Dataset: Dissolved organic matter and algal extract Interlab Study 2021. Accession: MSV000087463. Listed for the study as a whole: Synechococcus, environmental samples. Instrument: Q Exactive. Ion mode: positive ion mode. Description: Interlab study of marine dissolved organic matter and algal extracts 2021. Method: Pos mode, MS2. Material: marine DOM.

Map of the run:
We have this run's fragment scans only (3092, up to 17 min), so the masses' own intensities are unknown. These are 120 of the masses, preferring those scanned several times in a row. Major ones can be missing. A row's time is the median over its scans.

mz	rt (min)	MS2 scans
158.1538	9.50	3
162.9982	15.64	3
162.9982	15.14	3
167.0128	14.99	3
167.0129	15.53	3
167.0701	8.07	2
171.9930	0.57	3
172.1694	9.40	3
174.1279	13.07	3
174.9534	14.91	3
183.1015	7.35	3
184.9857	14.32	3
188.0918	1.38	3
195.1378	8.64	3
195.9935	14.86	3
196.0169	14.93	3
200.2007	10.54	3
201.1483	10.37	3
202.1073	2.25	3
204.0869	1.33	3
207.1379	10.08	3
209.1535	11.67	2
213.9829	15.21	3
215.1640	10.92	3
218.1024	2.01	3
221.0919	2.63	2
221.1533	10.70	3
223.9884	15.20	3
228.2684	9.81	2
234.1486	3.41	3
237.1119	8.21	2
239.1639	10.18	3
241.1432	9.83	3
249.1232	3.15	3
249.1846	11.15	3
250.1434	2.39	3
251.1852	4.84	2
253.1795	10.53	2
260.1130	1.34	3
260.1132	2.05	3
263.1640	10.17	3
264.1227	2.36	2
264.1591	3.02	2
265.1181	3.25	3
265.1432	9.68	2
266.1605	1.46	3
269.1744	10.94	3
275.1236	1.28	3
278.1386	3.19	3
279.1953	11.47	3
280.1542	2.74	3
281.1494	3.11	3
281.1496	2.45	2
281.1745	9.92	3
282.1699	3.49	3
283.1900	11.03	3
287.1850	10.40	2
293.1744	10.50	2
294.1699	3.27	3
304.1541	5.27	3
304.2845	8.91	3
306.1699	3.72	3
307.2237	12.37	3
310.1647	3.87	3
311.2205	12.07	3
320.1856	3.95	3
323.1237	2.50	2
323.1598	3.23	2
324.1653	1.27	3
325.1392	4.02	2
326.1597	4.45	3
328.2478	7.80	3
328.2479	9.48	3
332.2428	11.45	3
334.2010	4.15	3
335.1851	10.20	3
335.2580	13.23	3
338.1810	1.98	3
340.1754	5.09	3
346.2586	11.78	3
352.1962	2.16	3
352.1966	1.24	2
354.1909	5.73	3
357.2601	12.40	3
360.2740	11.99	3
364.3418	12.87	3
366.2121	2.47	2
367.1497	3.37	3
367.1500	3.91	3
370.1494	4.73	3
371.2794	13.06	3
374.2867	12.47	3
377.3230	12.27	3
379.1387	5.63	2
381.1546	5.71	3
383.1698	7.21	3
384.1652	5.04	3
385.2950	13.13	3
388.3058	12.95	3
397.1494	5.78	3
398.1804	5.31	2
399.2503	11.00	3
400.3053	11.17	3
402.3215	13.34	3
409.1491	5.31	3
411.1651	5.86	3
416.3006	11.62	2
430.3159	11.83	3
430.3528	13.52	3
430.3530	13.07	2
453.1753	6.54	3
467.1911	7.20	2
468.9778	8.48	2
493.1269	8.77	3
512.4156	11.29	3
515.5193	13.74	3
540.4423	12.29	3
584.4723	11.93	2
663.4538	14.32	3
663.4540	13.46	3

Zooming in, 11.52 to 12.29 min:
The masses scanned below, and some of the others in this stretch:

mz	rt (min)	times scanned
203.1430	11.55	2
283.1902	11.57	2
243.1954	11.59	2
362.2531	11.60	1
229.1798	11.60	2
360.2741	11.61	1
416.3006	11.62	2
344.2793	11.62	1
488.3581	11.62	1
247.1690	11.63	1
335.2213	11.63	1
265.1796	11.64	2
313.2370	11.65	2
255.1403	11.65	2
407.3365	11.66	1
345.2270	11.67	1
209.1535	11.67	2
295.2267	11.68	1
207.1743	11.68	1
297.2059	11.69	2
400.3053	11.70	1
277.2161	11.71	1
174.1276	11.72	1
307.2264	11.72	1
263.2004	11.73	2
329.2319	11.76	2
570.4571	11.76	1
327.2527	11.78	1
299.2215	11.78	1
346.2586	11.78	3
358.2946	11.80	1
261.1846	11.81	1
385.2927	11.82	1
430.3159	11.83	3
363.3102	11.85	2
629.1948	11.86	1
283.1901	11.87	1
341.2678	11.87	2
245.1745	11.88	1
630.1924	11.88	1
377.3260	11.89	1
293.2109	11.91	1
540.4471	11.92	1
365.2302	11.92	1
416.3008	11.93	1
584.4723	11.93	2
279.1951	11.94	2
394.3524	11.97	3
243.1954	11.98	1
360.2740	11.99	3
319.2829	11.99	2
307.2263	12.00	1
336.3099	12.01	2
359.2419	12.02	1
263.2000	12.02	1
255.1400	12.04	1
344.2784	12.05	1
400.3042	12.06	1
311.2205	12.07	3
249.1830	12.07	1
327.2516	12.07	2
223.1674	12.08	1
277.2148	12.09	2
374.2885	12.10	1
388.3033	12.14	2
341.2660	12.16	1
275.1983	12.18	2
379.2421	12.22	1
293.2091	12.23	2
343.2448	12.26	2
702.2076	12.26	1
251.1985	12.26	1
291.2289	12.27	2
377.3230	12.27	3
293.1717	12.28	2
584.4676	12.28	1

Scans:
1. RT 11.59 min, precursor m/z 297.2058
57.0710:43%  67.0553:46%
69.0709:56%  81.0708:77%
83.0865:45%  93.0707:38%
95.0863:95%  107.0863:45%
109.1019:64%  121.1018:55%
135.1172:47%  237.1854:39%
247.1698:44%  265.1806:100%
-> The ion is C17H29O4+. (p = 0.94).
Peak formulas, by exact mass: 57.0710 C4H9+; 67.0553 C5H7+; 69.0709 C5H9+; 81.0708 C6H9+; 83.0865 C6H11+; 93.0707 C7H9+; 95.0863 C7H11+; 107.0863 C8H11+; 109.1019 C8H13+; 135.1172 C10H15+; 237.1854 C15H25O2+ (C2H4O2 lost); 247.1698 C16H23O2+; 265.1806 C16H25O3+ (CH4O lost)

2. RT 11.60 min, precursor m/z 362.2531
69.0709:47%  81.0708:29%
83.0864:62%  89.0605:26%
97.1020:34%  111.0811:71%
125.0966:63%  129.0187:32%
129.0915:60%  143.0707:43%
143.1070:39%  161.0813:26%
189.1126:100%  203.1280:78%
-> Likely formula C18H32O6 ([M+NH4]+, ion C18H36NO6+). (p = 0.72). Class: Fatty Acyls.
Peak formulas, by exact mass: 69.0709 C5H9+; 81.0708 C6H9+; 83.0864 C6H11+; 89.0605 C4H9O2+; 97.1020 C7H13+; 111.0811 C7H11O+; 125.0966 C8H13O+; 129.0187 C5H5O4+; 129.0915 C7H13O2+; 143.0707 C7H11O3+; 143.1070 C8H15O2+; 161.0813 C7H13O4+; 189.1126 C9H17O4+; 203.1280 C10H19O4+

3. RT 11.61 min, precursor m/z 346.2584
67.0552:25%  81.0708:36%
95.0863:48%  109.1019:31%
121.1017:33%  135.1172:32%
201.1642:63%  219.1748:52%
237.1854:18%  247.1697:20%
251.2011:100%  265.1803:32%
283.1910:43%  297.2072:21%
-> Likely formula C18H32O5 ([M+NH4]+, ion C18H36NO5+). (p = 0.98).
Peak formulas, by exact mass: 67.0552 C5H7+; 81.0708 C6H9+; 95.0863 C7H11+; 109.1019 C8H13+; 135.1172 C10H15+; 201.1642 C15H21+; 219.1748 C15H23O+; 237.1854 C15H25O2+; 247.1697 C16H23O2+; 251.2011 C16H27O2+; 265.1803 C16H25O3+; 283.1910 C16H27O4+; 297.2072 C17H29O4+

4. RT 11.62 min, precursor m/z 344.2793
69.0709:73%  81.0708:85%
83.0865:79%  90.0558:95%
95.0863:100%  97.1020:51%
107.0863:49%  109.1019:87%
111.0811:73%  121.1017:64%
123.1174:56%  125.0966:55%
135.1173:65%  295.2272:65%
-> The ion is C19H38NO4+. (p = 0.99).
Peak formulas, by exact mass: 69.0709 C5H9+; 81.0708 C6H9+; 83.0865 C6H11+; 95.0863 C7H11+; 97.1020 C7H13+; 107.0863 C8H11+; 109.1019 C8H13+; 111.0811 C7H11O+; 123.1174 C9H15+; 125.0966 C8H13O+; 135.1173 C10H15+; 295.2272 C18H31O3+

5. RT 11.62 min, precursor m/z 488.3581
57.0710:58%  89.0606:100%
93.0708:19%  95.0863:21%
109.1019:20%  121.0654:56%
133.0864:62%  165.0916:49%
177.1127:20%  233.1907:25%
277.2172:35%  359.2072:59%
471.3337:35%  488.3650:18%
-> Tentatively CC(C)(C)CC(C)(C)c1ccc(OCCOCCOCCOCCOCCOCCO)cc1 or a related isomer (C26H46O7, [M+NH4]+). (p = 0.52).
Possible structures for C26H46O7 [M+NH4]+ (probability): CC(C)(C)CC(C)(C)c1ccc(OCCOCCOCCOCCOCCOCCO)cc1, p=41%; other, p=59%
Peak formulas, by exact mass: 57.0710 C4H9+; 93.0708 C7H9+; 95.0863 C7H11+; 109.1019 C8H13+; 121.0654 C8H9O+; 165.0916 C10H13O2+; 233.1907 C16H25O+; 359.2072 C18H31O7+; 471.3337 C26H47O7+ (NH3 lost); 488.3650 C26H50NO7+ (precursor)

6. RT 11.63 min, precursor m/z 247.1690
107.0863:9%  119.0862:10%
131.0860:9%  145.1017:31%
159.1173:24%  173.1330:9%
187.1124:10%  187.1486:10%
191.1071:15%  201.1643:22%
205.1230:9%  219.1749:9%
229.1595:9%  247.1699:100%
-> The ion is C16H23O2+. (p = 0.99).
Peak formulas, by exact mass: 107.0863 C8H11+; 119.0862 C9H11+; 131.0860 C10H11+; 159.1173 C12H15+ (C4H8O2 lost); 173.1330 C13H17+ (C3H6O2 lost); 187.1124 C13H15O+ (C3H8O lost); 187.1486 C14H19+ (C2H4O2 lost); 191.1071 C12H15O2+ (C4H8 lost); 201.1643 C15H21+ (CH2O2 lost); 205.1230 C13H17O2+ (C3H6 lost); 219.1749 C15H23O+ (CO lost); 229.1595 C16H21O+ (H2O lost); 247.1699 C16H23O2+ (precursor)

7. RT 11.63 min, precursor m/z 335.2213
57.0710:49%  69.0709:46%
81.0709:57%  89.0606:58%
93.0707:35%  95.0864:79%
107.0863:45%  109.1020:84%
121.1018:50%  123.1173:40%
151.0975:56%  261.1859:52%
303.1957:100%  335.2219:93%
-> The ion is C20H31O4+. (p = 0.99).
Peak formulas, by exact mass: 57.0710 C4H9+; 69.0709 C5H9+; 81.0709 C6H9+; 93.0707 C7H9+; 95.0864 C7H11+; 107.0863 C8H11+; 109.1020 C8H13+; 123.1173 C9H15+; 151.0975 C6H15O4+; 261.1859 C17H25O2+ (C3H6O2 lost); 303.1957 C19H27O3+ (CH4O lost); 335.2219 C20H31O4+ (precursor)

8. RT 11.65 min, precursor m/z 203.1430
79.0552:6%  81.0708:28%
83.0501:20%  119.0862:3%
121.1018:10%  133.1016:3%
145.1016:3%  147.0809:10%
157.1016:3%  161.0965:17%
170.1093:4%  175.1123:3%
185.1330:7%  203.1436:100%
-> The ion is C14H19O+. (p = 1.00).
Peak formulas, by exact mass: 79.0552 C6H7+; 81.0708 C6H9+; 83.0501 C5H7O+; 119.0862 C9H11+ (C5H8O lost); 147.0809 C10H11O+ (C4H8 lost); 157.1016 C12H13+ (C2H6O lost); 161.0965 C11H13O+ (C3H6 lost); 170.1093 C13H14+•; 175.1123 C12H15O+ (C2H4 lost); 185.1330 C14H17+ (H2O lost); 203.1436 C14H19O+ (precursor)

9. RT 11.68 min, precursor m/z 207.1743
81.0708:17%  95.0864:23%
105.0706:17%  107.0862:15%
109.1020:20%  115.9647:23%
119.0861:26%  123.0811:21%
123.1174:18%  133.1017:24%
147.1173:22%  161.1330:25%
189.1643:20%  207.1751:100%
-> Likely formula C14H22O ([M+H]+, ion C14H23O+). (p = 0.78).
Peak formulas, by exact mass: 81.0708 C6H9+; 95.0864 C7H11+; 105.0706 C8H9+; 107.0862 C8H11+; 109.1020 C8H13+ (C6H10O lost); 119.0861 C9H11+ (C5H12O lost); 123.1174 C9H15+ (C5H8O lost); 147.1173 C11H15+ (C3H8O lost); 161.1330 C12H17+ (C2H6O lost); 189.1643 C14H21+ (H2O lost); 207.1751 C14H23O+ (precursor)

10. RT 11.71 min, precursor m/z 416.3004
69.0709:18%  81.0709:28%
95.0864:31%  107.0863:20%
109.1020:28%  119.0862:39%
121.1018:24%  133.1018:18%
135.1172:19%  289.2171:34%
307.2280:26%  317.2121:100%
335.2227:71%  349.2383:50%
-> Likely formula C22H38O6 ([M+NH4]+, ion C22H42NO6+). (p = 0.97).
Peak formulas, by exact mass: 69.0709 C5H9+; 81.0709 C6H9+; 95.0864 C7H11+; 107.0863 C8H11+; 109.1020 C8H13+; 119.0862 C9H11+; 135.1172 C10H15+; 289.2171 C19H29O2+; 307.2280 C19H31O3+; 317.2121 C20H29O3+; 335.2227 C20H31O4+; 349.2383 C21H33O4+

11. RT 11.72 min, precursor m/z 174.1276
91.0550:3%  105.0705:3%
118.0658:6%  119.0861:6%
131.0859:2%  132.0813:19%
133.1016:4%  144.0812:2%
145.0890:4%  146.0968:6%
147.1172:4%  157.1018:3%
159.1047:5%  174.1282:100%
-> Likely formula C12H15N ([M+H]+, ion C12H16N+). (p = 0.89).
Possible structures for C12H15N [M+H]+ (probability): 2,2,4-Trimethyl-1,2-dihydroquinoline, CC1=CC(C)(C)Nc2ccccc21, p=45%; C=C(C)C1CC=C(C)C(=CC#N)C1, p=4%; other, p=51%
Peak formulas, by exact mass: 91.0550 C7H7+ (C5H9N lost); 105.0705 C8H9+ (C4H7N lost); 118.0658 C8H8N+ (C4H8 lost); 119.0861 C9H11+ (C3H5N lost); 131.0859 C10H11+ (C2H5N lost); 132.0813 C9H10N+ (C3H6 lost); 144.0812 C10H10N+ (C2H6 lost); 146.0968 C10H12N+ (C2H4 lost); 147.1172 C11H15+ (HCN lost); 157.1018 C12H13+ (NH3 lost); 159.1047 C11H13N+•; 174.1282 C12H16N+ (precursor)

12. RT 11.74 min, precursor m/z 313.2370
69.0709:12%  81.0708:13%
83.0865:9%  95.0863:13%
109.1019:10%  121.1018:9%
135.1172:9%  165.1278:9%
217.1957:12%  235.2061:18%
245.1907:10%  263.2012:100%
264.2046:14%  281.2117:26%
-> Likely formula C18H32O4 ([M+H]+, ion C18H33O4+). (p = 0.85).
Peak formulas, by exact mass: 69.0709 C5H9+; 81.0708 C6H9+; 83.0865 C6H11+; 95.0863 C7H11+; 109.1019 C8H13+; 135.1172 C10H15+; 165.1278 C11H17O+; 217.1957 C16H25+; 235.2061 C16H27O+ (C2H6O3 lost); 245.1907 C17H25O+; 263.2012 C17H27O2+; 281.2117 C17H29O3+ (CH4O lost)

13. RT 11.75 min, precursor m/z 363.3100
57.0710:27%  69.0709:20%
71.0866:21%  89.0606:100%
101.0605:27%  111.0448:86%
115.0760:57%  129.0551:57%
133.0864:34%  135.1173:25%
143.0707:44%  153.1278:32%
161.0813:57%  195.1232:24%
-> Likely 3,6,9,12-Tetraoxatetracosan-1-ol, CCCCCCCCCCCCOCCOCCOCCOCCO or a close isomer (C20H42O5, [M+H]+). (p = 0.76).
Possible structures for C20H42O5 [M+H]+ (probability): 3,6,9,12-Tetraoxatetracosan-1-ol, CCCCCCCCCCCCOCCOCCOCCOCCO, p=16%; other, p=84%
Peak formulas, by exact mass: 57.0710 C4H9+; 69.0709 C5H9+; 71.0866 C5H11+; 101.0605 C5H9O2+; 111.0448 C6H7O2+; 115.0760 C6H11O2+; 129.0551 C6H9O3+; 135.1173 C10H15+; 143.0707 C7H11O3+; 153.1278 C10H17O+; 161.0813 C7H13O4+; 195.1232 C8H19O5+

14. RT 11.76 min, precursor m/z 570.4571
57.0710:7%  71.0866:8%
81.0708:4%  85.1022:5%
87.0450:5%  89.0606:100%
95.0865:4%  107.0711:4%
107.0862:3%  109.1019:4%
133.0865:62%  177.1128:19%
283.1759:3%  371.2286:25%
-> Likely formula C29H60O9 ([M+NH4]+, ion C29H64NO9+). (p = 0.93). Class: Organooxygen compounds.
Possible structures for C29H60O9 [M+NH4]+ (probability): CCCCCCCCCCCC(C)OCCOCCOCCOCCOCCOCCOCCOCCO, p=26%; CCCCCCCCCCCCCOCCOCCOCCOCCOCCOCCOCCOCCO, p=14%; CCCCCCCCCCC(CC)OCCOCCOCCOCCOCCOCCOCCOCCO (in silico), p=4%; CCCCCCC(CCCCCC)OCCOCCOCCOCCOCCOCCOCCOCCO (in silico), p=3%; other, p=53%
Peak formulas, by exact mass: 57.0710 C4H9+; 71.0866 C5H11+; 85.1022 C6H13+; 87.0450 C4H7O2+; 89.0606 C4H9O2+; 95.0865 C7H11+; 109.1019 C8H13+; 177.1128 C8H17O4+; 371.2286 C16H35O9+

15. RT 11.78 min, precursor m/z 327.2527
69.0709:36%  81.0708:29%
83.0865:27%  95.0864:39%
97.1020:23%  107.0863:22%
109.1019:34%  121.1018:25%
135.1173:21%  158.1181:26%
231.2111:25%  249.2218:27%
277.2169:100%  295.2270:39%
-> The ion is C19H35O4+. (p = 1.00).
Peak formulas, by exact mass: 69.0709 C5H9+; 81.0708 C6H9+; 83.0865 C6H11+; 95.0864 C7H11+; 97.1020 C7H13+; 107.0863 C8H11+; 109.1019 C8H13+; 135.1173 C10H15+; 231.2111 C17H27+; 249.2218 C17H29O+ (C2H6O3 lost); 277.2169 C18H29O2+; 295.2270 C18H31O3+ (CH4O lost)

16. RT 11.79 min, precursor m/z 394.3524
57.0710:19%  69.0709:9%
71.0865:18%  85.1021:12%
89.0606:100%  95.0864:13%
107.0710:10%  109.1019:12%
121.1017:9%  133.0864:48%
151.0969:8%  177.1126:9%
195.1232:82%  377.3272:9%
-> Likely formula C21H44O5 ([M+NH4]+, ion C21H48NO5+). (p = 0.94). Class: Organooxygen compounds.
Peak formulas, by exact mass: 57.0710 C4H9+; 69.0709 C5H9+; 71.0865 C5H11+; 85.1021 C6H13+; 95.0864 C7H11+; 107.0710 C4H11O3+; 109.1019 C8H13+; 151.0969 C6H15O4+; 195.1232 C8H19O5+; 377.3272 C21H45O5+ (NH3 lost)

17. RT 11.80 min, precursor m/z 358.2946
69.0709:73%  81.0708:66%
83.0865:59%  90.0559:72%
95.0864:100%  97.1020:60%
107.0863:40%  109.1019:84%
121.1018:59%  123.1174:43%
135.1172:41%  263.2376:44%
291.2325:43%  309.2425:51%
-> The ion is C20H40NO4+. (p = 0.96).
Peak formulas, by exact mass: 69.0709 C5H9+; 81.0708 C6H9+; 83.0865 C6H11+; 95.0864 C7H11+; 97.1020 C7H13+; 107.0863 C8H11+; 109.1019 C8H13+; 123.1174 C9H15+; 135.1172 C10H15+; 263.2376 C18H31O+; 291.2325 C19H31O2+

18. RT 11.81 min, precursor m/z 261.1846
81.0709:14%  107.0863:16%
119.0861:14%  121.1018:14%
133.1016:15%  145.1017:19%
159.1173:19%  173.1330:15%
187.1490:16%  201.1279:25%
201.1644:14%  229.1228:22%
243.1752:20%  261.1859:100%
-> The ion is C17H25O2+. (p = 1.00).
Peak formulas, by exact mass: 81.0709 C6H9+; 107.0863 C8H11+; 119.0861 C9H11+; 159.1173 C12H15+; 173.1330 C13H17+ (C4H8O2 lost); 187.1490 C14H19+ (C3H6O2 lost); 201.1279 C14H17O+ (C3H8O lost); 201.1644 C15H21+ (C2H4O2 lost); 243.1752 C17H23O+ (H2O lost); 261.1859 C17H25O2+ (precursor)

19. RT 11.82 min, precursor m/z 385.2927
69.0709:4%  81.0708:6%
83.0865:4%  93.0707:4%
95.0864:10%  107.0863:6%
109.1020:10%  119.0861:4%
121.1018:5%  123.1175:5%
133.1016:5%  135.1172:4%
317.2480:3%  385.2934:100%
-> Comes out with scan 13, and the two masses fit one molecule, C20H42O5, as [M+H]+ there and [M+Na]+ here. Likely 3,6,9,12-Tetraoxatetracosan-1-ol, CCCCCCCCCCCCOCCOCCOCCOCCO or a close isomer (C20H42O5, [M+Na]+). Another ion of the same compound would help confirm this. (p = 0.73).
Peak formulas, by exact mass: 69.0709 C5H9+; 81.0708 C6H9+; 83.0865 C6H11+; 93.0707 C7H9+; 95.0864 C7H11+; 107.0863 C8H11+; 109.1020 C8H13+; 119.0861 C9H11+; 123.1175 C9H15+; 135.1172 C10H15+; 385.2934 C20H42NaO5+ (precursor)

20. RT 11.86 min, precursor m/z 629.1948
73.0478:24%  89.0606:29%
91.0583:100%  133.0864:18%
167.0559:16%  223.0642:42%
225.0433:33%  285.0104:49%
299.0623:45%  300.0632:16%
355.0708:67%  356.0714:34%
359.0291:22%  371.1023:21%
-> Small ions: 89.0606 C4H9O2+. No formula scored well. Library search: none.

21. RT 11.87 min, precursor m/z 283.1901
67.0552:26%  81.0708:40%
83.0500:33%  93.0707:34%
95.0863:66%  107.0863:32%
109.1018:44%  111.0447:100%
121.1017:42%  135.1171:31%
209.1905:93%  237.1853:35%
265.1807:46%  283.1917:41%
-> The ion is C16H27O4+. (p = 1.00).
Peak formulas, by exact mass: 67.0552 C5H7+; 81.0708 C6H9+; 83.0500 C5H7O+; 93.0707 C7H9+; 95.0863 C7H11+; 107.0863 C8H11+; 109.1018 C8H13+; 111.0447 C6H7O2+; 135.1171 C10H15+; 209.1905 C14H25O+ (C2H2O3 lost); 237.1853 C15H25O2+ (CH2O2 lost); 265.1807 C16H25O3+ (H2O lost); 283.1917 C16H27O4+ (precursor)

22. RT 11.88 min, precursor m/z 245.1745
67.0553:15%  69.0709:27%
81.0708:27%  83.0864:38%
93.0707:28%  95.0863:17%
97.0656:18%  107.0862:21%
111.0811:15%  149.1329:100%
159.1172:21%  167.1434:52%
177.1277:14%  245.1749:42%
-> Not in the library, but it fragments like Dodecanedioic acid (O=C(O)CCCCCCCCCCC(=O)O) offset by +14.0157 = +CH2. 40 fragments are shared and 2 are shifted. Ion C13H25O4+, neutral C13H24O4. Probably one more CH2 (methylated form or homolog); the site is not known.
Peak formulas, by exact mass: 67.0553 C5H7+; 69.0709 C5H9+; 81.0708 C6H9+; 83.0864 C6H11+; 93.0707 C7H9+; 95.0863 C7H11+; 97.0656 C6H9O+; 107.0862 C8H11+; 111.0811 C7H11O+; 149.1329 C11H17+; 159.1172 C12H15+; 167.1434 C11H19O+ (C2H6O3 lost); 177.1277 C12H17O+; 245.1749 C13H25O4+ (precursor)

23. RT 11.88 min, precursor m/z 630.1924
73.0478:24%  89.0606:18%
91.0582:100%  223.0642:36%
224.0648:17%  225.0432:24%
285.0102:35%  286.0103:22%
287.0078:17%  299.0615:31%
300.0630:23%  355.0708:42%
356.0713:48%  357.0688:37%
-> Small ions: 89.0606 C4H9O2+. No formula scored well. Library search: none.

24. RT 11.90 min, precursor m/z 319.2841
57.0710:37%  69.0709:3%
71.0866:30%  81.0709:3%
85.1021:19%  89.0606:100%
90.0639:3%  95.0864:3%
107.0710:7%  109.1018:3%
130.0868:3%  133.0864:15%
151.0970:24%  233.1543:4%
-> Neutral formula C18H38O4 ([M+H]+); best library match Triethylene Glycol Monododecyl Ether, SMILES C(CC)CCCCCCCCCOCCOCCOCCO. Branching and double-bond position are not determined by this spectrum.
Peak formulas, by exact mass: 57.0710 C4H9+; 71.0866 C5H11+; 85.1021 C6H13+; 107.0710 C4H11O3+; 151.0970 C6H15O4+

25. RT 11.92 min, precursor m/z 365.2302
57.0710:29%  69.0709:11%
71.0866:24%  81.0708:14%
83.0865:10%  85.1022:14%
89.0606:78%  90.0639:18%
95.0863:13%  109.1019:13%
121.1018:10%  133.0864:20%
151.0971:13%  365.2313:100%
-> Likely formula C19H34O5 ([M+Na]+, ion C19H34NaO5+). Another ion of the same compound would help confirm this. (p = 0.88).
Peak formulas, by exact mass: 57.0710 C4H9+; 69.0709 C5H9+; 71.0866 C5H11+; 81.0708 C6H9+; 83.0865 C6H11+; 85.1022 C6H13+; 95.0863 C7H11+; 109.1019 C8H13+; 151.0971 C6H15O4+; 365.2313 C19H34NaO5+ (precursor)

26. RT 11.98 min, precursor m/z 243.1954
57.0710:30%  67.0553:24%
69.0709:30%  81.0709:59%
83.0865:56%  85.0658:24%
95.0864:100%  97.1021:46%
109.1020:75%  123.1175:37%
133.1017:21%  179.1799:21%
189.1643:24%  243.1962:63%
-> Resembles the [M+H]+ spectrum of FA 18:2;O (m/z 297.2424); the precursor differs by -C4H6. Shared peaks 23, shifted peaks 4. Formula C14H26O3, [M+H]+. The scaffold is a hypothesis.
Peak formulas, by exact mass: 57.0710 C4H9+; 67.0553 C5H7+; 69.0709 C5H9+; 81.0709 C6H9+; 83.0865 C6H11+; 85.0658 C5H9O+; 95.0864 C7H11+; 97.1021 C7H13+; 109.1020 C8H13+; 123.1175 C9H15+; 189.1643 C14H21+ (3 H2O lost); 243.1962 C14H27O3+ (precursor)

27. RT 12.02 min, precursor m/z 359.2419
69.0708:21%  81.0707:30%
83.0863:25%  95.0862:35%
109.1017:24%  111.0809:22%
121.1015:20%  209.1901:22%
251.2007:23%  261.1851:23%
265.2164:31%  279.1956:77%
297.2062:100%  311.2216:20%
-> Best formula C19H34O6 as [M+H]+; not identified further.
Peak formulas, by exact mass: 69.0708 C5H9+; 81.0707 C6H9+; 83.0863 C6H11+; 95.0862 C7H11+; 109.1017 C8H13+; 111.0809 C7H11O+; 209.1901 C14H25O+; 251.2007 C16H27O2+; 261.1851 C17H25O2+; 265.2164 C17H29O2+ (C2H6O4 lost); 279.1956 C17H27O3+; 297.2062 C17H29O4+ (C2H6O2 lost)

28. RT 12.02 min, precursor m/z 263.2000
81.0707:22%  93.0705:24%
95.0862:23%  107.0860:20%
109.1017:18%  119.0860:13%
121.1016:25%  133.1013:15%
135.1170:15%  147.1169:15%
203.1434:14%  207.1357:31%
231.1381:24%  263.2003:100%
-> The ion is C17H27O2+. (p = 1.00).
Peak formulas, by exact mass: 81.0707 C6H9+; 93.0705 C7H9+; 95.0862 C7H11+; 107.0860 C8H11+; 109.1017 C8H13+; 119.0860 C9H11+; 135.1170 C10H15+; 147.1169 C11H15+; 203.1434 C14H19O+ (C3H8O lost); 263.2003 C17H27O2+ (precursor)

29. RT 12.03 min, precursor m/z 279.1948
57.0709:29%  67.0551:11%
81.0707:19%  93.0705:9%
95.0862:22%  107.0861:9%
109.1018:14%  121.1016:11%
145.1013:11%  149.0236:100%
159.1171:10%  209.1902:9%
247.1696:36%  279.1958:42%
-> Ion formula probably C17H27O3+. A better scan would help confirm this. (p = 0.87).
Peak formulas, by exact mass: 57.0709 C4H9+; 67.0551 C5H7+; 81.0707 C6H9+; 93.0705 C7H9+; 95.0862 C7H11+; 107.0861 C8H11+; 109.1018 C8H13+; 159.1171 C12H15+; 209.1902 C14H25O+ (C3H2O2 lost); 247.1696 C16H23O2+ (CH4O lost); 279.1958 C17H27O3+ (precursor)

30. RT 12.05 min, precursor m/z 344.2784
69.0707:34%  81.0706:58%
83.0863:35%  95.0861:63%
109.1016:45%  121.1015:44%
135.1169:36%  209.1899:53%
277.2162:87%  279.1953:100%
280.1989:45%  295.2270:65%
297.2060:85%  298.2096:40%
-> Small ions: 135.1169 C10H15+, 109.1016 C8H13+, 95.0861 C7H11+, 83.0863 C6H11+, 81.0706 C6H9+, 69.0707 C5H9+. No formula scored well. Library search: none.

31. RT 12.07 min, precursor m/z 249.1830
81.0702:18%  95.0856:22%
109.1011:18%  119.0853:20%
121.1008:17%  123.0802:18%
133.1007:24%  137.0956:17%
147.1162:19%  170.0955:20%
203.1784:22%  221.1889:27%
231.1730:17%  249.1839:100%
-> Neutral losses: H2O to 231.1730, CO to 221.1889, CH2O2 to 203.1784. Small ions: 109.1011 C8H13+, 95.0856 C7H11+, 81.0702 C6H9+. No formula scored well. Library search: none.

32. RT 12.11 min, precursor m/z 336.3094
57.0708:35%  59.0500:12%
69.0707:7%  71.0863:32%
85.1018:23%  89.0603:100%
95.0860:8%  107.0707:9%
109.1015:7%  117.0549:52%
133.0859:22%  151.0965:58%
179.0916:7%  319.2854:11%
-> This mass peaks at the same time as that of scan 24, and the two masses fit one molecule, C18H38O4, as [M+H]+ there and [M+NH4]+ here. Likely Triethylene Glycol Monododecyl Ether, CCCCCCCCCCCCOCCOCCOCCO or a close isomer (C18H38O4, [M+NH4]+). (p = 0.76). Class: Organooxygen compounds.
Peak formulas, by exact mass: 57.0708 C4H9+; 59.0500 C3H7O+; 69.0707 C5H9+; 71.0863 C5H11+; 85.1018 C6H13+; 95.0860 C7H11+; 107.0707 C4H11O3+; 109.1015 C8H13+; 117.0549 C5H9O3+; 151.0965 C6H15O4+; 319.2854 C18H39O4+ (NH3 lost)

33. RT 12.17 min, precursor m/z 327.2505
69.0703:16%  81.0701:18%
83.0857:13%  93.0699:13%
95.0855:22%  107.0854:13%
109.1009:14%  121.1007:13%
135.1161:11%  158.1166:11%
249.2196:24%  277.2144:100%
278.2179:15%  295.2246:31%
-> Small ions: 107.0854 C8H11+, 95.0855 C7H11+, 93.0699 C7H9+, 83.0857 C6H11+, 81.0701 C6H9+, 69.0703 C5H9+. No formula scored well. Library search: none.

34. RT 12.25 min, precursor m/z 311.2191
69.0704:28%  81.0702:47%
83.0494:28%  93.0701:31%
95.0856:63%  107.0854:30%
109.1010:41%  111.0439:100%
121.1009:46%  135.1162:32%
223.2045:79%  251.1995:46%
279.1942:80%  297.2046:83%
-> Neutral losses: CH4O to 279.1942, C2H4O2 to 251.1995. Small ions: 109.1010 C8H13+, 107.0854 C8H11+, 95.0856 C7H11+, 93.0701 C7H9+, 83.0494 C5H7O+, 81.0702 C6H9+, 69.0704 C5H9+. No formula scored well. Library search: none.

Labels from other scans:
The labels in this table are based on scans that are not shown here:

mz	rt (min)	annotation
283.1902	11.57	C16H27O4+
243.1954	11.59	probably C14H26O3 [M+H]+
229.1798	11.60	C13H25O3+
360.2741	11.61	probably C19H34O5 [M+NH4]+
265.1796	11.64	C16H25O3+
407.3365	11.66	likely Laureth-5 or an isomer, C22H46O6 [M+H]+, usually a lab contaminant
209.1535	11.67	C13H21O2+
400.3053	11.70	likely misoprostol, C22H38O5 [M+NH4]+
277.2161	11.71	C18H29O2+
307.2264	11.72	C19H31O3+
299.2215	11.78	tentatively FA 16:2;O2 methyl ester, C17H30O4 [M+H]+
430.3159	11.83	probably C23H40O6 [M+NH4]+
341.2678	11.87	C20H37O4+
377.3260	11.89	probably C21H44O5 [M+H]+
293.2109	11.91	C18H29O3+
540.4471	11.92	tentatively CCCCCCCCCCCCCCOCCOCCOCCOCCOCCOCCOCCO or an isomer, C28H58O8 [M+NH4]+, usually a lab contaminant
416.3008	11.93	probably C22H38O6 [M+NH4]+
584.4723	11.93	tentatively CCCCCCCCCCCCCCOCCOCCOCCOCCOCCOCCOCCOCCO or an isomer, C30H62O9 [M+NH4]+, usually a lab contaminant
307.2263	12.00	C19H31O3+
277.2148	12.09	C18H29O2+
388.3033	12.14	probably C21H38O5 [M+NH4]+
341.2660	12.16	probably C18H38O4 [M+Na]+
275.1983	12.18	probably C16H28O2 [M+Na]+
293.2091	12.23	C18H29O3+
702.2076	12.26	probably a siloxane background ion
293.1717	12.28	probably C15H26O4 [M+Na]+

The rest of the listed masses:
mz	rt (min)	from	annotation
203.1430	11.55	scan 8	C14H19O+
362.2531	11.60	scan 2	probably C18H32O6 [M+NH4]+
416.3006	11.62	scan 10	probably C22H38O6 [M+NH4]+
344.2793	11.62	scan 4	C19H38NO4+
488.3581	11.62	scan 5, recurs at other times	tentatively CC(C)(C)CC(C)(C)c1ccc(OCCOCCOCCOCCOCCOCCO)cc1 or an isomer, C26H46O7 [M+NH4]+, usually a lab contaminant (perhaps background, or a peak's tail)
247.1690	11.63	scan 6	C16H23O2+
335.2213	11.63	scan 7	C20H31O4+
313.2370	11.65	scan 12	probably C18H32O4 [M+H]+
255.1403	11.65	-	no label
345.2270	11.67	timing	probably [M+H]+ of the molecule that gives 362.2531 (C18H32O6)
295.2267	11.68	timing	probably [M+H-H2O]+ of the molecule that gives 313.2370 (C18H32O4)
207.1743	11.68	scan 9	probably C14H22O [M+H]+
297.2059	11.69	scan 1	C17H29O4+
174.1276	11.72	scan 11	probably C12H15N [M+H]+
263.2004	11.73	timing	probably [M+H-2H2O]+ of the molecule that gives 299.2215 (tentatively FA 16:2;O2 methyl ester)
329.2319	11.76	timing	probably [M+H]+ of the molecule that gives 346.2586 (C18H32O5)
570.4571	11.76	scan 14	probably C29H60O9 [M+NH4]+
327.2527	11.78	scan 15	C19H35O4+
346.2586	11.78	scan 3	probably C18H32O5 [M+NH4]+
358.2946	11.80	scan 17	C20H40NO4+
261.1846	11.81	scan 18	C17H25O2+
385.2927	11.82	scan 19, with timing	probably [M+Na]+ of the molecule that gives 363.3102 (likely 3,6,9,12-Tetraoxatetracosan-1-ol or an isomer), usually a lab contaminant
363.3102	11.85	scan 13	likely 3,6,9,12-Tetraoxatetracosan-1-ol or an isomer, C20H42O5 [M+H]+, usually a lab contaminant
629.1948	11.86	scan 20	no label
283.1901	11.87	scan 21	C16H27O4+
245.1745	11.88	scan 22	C13H25O4+
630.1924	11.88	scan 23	no label
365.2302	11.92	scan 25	probably C19H34O5 [M+Na]+
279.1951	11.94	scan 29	tentatively C17H27O3+
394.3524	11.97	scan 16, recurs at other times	probably C21H44O5 [M+NH4]+ (perhaps background, or a peak's tail)
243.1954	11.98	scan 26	probably C14H26O3 [M+H]+
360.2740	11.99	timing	probably [M+NH4]+ of the molecule that gives 365.2302 (C19H34O5)
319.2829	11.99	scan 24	putatively Triethylene Glycol Monododecyl Ether or an isomer, C18H38O4 [M+H]+, usually a lab contaminant
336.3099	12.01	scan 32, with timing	probably [M+NH4]+ of the molecule that gives 319.2829 (putatively Triethylene Glycol Monododecyl Ether or an isomer), usually a lab contaminant
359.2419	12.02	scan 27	probably C19H34O6 [M+H]+
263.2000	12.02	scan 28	C17H27O2+
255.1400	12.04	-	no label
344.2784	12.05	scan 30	no label
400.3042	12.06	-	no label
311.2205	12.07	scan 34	no label
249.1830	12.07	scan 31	no label
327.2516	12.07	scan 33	no label
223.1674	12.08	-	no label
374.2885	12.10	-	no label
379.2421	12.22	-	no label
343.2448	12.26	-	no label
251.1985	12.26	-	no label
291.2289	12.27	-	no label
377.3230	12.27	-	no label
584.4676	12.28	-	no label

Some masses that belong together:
- At 11.60 min, 2 masses probably come from one molecule, C18H32O6: 362.2531 [M+NH4]+ and 345.2270 [M+H]+.
- At 11.65 min, 2 masses probably come from one molecule, C18H32O4: 313.2370 [M+H]+ and 295.2267 [M+H-H2O]+.
- At 11.78 min, 2 masses probably come from one molecule, tentatively FA 16:2;O2 methyl ester (C17H30O4): 299.2215 [M+H]+ and 263.2004 [M+H-2H2O]+.
- At 11.78 min, 2 masses probably come from one molecule, C18H32O5: 346.2586 [M+NH4]+ and 329.2319 [M+H]+.
- At 11.85 min, 2 masses probably come from one molecule, likely 3,6,9,12-Tetraoxatetracosan-1-ol or an isomer (C20H42O5), usually a lab contaminant: 363.3102 [M+H]+ and 385.2927 [M+Na]+.
- At 11.92 min, 2 masses probably come from one molecule, C19H34O5: 365.2302 [M+Na]+ and 360.2740 [M+NH4]+.
- At 11.99 min, 2 masses probably come from one molecule, putatively Triethylene Glycol Monododecyl Ether or an isomer (C18H38O4), usually a lab contaminant: 319.2829 [M+H]+ and 336.3099 [M+NH4]+.